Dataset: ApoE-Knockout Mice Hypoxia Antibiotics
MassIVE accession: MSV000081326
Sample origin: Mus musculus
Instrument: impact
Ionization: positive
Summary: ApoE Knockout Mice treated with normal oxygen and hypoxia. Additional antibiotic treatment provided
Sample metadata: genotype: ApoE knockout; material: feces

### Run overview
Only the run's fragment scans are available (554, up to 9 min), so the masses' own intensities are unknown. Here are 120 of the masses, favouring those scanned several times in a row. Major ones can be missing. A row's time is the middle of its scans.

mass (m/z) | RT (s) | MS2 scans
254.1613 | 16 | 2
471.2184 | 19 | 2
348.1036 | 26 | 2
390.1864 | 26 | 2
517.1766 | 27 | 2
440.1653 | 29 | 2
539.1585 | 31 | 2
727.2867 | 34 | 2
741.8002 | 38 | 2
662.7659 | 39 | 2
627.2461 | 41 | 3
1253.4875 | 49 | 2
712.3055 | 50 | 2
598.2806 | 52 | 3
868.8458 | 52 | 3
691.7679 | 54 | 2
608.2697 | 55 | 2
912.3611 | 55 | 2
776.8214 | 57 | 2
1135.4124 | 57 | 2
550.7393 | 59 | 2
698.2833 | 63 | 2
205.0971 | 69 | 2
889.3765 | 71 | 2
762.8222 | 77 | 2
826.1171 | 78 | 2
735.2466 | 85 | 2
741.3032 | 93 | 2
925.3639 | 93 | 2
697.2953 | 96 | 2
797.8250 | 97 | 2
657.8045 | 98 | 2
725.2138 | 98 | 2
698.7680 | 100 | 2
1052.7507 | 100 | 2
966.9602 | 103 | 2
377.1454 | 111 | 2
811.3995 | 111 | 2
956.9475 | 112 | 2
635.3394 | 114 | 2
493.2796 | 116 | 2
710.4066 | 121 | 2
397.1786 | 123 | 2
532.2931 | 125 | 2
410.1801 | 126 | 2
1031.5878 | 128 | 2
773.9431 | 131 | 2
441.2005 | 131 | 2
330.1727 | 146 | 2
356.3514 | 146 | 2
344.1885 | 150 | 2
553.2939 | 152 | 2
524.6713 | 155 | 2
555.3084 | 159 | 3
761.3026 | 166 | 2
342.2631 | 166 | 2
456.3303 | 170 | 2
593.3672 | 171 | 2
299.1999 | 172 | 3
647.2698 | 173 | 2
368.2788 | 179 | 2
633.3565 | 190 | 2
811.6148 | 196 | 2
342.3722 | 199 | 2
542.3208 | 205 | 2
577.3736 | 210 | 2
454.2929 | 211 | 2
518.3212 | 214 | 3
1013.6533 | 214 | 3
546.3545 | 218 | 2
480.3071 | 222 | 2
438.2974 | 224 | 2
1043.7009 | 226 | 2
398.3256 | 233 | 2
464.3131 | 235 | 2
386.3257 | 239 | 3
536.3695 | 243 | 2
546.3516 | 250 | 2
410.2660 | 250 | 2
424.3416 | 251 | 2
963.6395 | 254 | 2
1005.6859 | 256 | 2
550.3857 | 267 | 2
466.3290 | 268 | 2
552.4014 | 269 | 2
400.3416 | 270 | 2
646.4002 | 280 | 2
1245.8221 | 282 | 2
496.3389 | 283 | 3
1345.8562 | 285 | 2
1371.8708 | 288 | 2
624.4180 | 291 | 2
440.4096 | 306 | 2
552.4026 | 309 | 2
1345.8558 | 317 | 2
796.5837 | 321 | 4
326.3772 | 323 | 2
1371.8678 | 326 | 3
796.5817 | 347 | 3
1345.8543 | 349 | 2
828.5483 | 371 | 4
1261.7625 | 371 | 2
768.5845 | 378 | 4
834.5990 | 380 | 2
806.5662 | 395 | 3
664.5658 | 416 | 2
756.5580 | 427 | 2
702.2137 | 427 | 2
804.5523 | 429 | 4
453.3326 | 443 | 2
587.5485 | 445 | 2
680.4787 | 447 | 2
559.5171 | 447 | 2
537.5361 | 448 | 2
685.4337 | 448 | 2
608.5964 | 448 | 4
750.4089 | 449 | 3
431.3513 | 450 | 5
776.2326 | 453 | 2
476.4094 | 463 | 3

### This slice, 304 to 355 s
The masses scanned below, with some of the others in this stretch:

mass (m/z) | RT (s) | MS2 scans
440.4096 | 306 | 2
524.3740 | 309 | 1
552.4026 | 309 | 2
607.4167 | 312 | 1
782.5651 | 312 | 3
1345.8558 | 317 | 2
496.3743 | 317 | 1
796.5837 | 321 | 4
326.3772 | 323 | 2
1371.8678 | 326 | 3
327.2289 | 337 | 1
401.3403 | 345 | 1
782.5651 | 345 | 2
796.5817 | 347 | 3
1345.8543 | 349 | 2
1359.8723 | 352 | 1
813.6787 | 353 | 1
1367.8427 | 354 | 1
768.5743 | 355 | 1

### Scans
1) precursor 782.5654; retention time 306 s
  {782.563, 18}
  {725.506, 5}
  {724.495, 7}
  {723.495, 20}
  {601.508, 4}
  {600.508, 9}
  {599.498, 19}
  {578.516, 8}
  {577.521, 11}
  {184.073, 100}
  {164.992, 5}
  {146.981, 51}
The ion is C42H82NNaO8P+. (p = 0.97).
Peak assignments: m/z 725.506 C39H75NaO8P+ loss of C3H7N; m/z 723.495 C39H73NaO8P+ loss of C3H9N; m/z 599.498 C37H68NaO4+; m/z 164.992 C2H7NaO5P+; m/z 146.981 C2H5NaO4P+

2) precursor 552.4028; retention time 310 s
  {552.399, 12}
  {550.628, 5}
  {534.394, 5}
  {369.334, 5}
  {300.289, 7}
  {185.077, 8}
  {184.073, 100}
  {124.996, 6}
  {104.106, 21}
Level 3: LPC 20:0 | C28H58NO7P | [M+H]+. The spectrum gives chain length, not branching or attachment site.
Peak assignments: m/z 552.399 C28H59NO7P+ (precursor); m/z 300.289 C18H38NO2+; m/z 184.073 C5H15NO4P+; m/z 104.106 C5H14NO+

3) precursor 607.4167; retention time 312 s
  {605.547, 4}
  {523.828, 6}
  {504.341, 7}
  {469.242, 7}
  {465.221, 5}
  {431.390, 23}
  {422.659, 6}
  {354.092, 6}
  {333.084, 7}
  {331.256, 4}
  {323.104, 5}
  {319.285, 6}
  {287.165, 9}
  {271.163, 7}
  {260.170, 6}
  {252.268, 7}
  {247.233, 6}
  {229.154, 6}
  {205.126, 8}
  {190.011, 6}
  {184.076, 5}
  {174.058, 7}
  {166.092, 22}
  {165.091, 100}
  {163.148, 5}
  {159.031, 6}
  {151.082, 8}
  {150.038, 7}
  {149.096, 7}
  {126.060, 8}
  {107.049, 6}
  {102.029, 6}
The ion is C35H59O8+. A better scan would help confirm this. (p = 0.93).
Peak assignments: m/z 319.285 C18H39O4+; m/z 165.091 C10H13O2+; m/z 163.148 C12H19+; m/z 149.096 C10H13O+; m/z 107.049 C7H7O+

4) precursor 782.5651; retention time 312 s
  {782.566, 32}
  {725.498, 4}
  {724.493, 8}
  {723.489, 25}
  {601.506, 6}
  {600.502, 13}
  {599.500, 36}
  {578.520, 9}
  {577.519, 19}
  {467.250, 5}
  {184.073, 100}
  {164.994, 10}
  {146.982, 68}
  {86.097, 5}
The ion is C42H82NNaO8P+. (p = 1.00). Class: Glycerophospholipids.
Peak assignments: m/z 782.566 C42H82NNaO8P+ (precursor); m/z 723.489 C39H73NaO8P+ loss of C3H9N; m/z 599.500 C37H68NaO4+; m/z 577.519 C37H69O4+; m/z 146.982 C2H5NaO4P+; m/z 86.097 C5H12N+

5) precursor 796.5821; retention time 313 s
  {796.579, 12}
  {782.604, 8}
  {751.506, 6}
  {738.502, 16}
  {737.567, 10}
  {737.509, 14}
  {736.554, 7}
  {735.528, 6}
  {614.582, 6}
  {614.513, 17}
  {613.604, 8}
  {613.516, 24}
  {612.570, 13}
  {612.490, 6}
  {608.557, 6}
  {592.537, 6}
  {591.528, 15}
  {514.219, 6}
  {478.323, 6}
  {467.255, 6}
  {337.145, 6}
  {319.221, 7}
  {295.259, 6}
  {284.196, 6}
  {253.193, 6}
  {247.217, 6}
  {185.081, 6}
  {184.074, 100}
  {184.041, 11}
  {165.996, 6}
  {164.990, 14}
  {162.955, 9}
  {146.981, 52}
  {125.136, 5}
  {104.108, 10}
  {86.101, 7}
Likely formula C45H82NO8P ([M+H]+, ion C45H83NO8P+). (p = 0.80). Class: Glycerophospholipids.
Peak assignments: m/z 796.579 C45H83NO8P+ (precursor); m/z 737.509 C42H74O8P+ loss of C3H9N; m/z 735.528 C43H76O7P+ loss of C2H7NO; m/z 614.513 C39H68NO4+; m/z 613.516 C40H69O4+; m/z 612.570 C41H74NO2+; m/z 467.255 C25H40O6P+; m/z 253.193 C12H30O3P+; m/z 185.081 C9H13O4+; m/z 184.074 C5H15NO4P+

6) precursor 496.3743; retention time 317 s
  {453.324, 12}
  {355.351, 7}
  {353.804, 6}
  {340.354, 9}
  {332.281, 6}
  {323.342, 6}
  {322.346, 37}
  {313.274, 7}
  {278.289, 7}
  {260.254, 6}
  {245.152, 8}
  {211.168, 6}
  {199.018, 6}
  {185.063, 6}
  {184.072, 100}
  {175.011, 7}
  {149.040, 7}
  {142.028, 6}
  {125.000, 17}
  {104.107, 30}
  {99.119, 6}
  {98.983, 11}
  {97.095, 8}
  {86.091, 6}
Ion formula probably C25H55NO6P+. (p = 0.67).
Peak assignments: m/z 322.346 C22H44N+; m/z 313.274 C19H37O3+; m/z 245.152 C16H21O2+; m/z 184.072 C5H15NO4P+; m/z 125.000 C2H6O4P+; m/z 104.107 C5H14NO+; m/z 98.983 H4O4P+

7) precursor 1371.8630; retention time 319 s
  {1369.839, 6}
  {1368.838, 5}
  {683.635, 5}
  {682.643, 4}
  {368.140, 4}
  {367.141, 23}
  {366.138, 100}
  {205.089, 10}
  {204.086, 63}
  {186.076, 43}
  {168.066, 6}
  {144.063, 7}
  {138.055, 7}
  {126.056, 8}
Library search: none. No confident formula. Low-mass fragments fit 168.066 C8H10NO3+, 138.055 C7H8NO2+.

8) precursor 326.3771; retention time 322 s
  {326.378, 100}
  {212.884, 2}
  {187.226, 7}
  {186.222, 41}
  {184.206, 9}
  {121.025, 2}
Didecyl-dimethylammonium, CCCCCCCCCC[N+](C)(C)CCCCCCCCCC or a close isomer (C22H48N, [M]+). (p = 0.95).
Structure candidates for C22H48N [M]+, most likely first: 48% Didecyl-dimethylammonium, CCCCCCCCCC[N+](C)(C)CCCCCCCCCC; 52% something else
Peak assignments: m/z 326.378 C22H48N+ (precursor); m/z 186.222 C12H28N+; m/z 184.206 C12H26N+

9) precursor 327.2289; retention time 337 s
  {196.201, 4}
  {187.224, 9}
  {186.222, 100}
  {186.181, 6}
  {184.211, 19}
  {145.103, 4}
Ion formula probably C20H32NaO2+. A better scan would help confirm this.

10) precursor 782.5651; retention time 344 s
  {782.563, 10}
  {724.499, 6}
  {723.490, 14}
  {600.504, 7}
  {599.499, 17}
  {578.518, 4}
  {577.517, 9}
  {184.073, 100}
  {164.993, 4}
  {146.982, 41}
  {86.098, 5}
The ion is C42H82NNaO8P+. (p = 0.97). Class: Glycerophospholipids.
Peak assignments: m/z 723.490 C39H73NaO8P+ loss of C3H9N; m/z 599.499 C37H68NaO4+; m/z 164.993 C2H7NaO5P+; m/z 146.982 C2H5NaO4P+

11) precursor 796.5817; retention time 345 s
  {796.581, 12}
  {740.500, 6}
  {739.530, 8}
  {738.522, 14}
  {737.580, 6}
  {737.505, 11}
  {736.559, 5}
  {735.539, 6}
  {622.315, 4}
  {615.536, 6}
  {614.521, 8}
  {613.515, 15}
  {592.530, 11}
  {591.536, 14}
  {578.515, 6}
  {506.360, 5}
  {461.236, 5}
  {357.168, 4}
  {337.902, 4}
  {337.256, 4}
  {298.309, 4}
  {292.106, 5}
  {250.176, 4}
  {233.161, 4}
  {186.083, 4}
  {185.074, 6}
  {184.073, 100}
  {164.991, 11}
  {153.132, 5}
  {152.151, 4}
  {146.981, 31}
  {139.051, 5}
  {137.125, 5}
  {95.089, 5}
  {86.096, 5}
Ion formula probably C45H83NO8P+.
Peak assignments: m/z 738.522 C42H75O8P+•; m/z 615.536 C40H71O4+; m/z 592.530 C37H70NO4+; m/z 578.515 C36H68NO4+; m/z 506.360 C26H53NO6P+; m/z 298.309 C19H40NO+; m/z 184.073 C5H15NO4P+; m/z 139.051 C4H12O3P+; m/z 86.096 C5H12N+

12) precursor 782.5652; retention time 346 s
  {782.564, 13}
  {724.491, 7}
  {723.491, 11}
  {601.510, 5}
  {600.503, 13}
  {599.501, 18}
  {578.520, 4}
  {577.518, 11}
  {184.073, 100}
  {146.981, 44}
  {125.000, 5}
The ion is C42H82NNaO8P+. (p = 0.97). Class: Glycerophospholipids.
Peak assignments: m/z 782.564 C42H82NNaO8P+ (precursor); m/z 724.491 C38H72NNaO8P+ loss of C4H10; m/z 723.491 C39H73NaO8P+ loss of C3H9N; m/z 146.981 C2H5NaO4P+

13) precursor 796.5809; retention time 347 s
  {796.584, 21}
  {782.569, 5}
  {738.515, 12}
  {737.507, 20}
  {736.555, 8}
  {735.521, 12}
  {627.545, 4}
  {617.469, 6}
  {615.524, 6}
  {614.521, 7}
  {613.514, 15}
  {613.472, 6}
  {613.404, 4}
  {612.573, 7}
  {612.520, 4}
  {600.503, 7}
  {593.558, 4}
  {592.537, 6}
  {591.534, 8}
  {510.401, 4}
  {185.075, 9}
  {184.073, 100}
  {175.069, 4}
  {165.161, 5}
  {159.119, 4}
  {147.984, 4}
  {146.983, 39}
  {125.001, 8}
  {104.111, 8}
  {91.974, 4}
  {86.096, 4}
Ion formula probably C45H83NO8P+.
Peak assignments: m/z 782.569 C44H81NO8P+ loss of CH2; m/z 735.521 C42H74NO7P+•; m/z 627.545 C38H76O4P+; m/z 617.469 C38H66O4P+; m/z 612.573 C41H74NO2+; m/z 591.534 C38H71O4+; m/z 184.073 C5H15NO4P+; m/z 86.096 C5H12N+

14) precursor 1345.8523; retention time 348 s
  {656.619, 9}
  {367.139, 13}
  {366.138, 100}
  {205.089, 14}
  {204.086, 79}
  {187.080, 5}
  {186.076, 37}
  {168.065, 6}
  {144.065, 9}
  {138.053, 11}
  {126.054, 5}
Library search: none. No confident formula. Low-mass fragments fit 168.065 C8H10NO3+, 144.065 C6H10NO3+.

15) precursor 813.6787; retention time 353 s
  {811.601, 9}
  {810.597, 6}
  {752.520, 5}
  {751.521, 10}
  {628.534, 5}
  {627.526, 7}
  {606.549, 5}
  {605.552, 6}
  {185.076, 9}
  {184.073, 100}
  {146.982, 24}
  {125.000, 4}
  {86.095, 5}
Likely formula C47H93N2O6P ([M+H]+, ion C47H94N2O6P+). (p = 0.90).
Peak assignments: m/z 184.073 C5H15NO4P+; m/z 125.000 C2H6O4P+; m/z 86.095 C5H12N+

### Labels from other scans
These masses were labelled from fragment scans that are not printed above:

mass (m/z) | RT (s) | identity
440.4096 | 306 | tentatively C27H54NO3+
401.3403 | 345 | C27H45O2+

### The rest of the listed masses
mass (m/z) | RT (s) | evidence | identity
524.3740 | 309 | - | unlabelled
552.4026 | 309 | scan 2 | LPC 20:0, C28H58NO7P [M+H]+
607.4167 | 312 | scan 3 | probably C35H59O8+
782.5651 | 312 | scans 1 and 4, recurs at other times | C42H82NNaO8P+ (perhaps background, or a peak's tail)
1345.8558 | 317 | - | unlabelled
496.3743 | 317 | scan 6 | tentatively C25H55NO6P+
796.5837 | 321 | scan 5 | probably C45H82NO8P [M+H]+
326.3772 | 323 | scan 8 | Didecyl-dimethylammonium or an isomer, C22H48N [M]+, usually a lab contaminant
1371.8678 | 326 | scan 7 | unlabelled
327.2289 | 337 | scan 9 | tentatively C20H32NaO2+
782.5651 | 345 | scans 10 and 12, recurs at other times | C42H82NNaO8P+ (perhaps background, or a peak's tail)
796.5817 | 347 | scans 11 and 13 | tentatively C45H83NO8P+
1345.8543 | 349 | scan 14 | unlabelled
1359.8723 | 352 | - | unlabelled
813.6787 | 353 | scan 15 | probably C47H93N2O6P [M+H]+
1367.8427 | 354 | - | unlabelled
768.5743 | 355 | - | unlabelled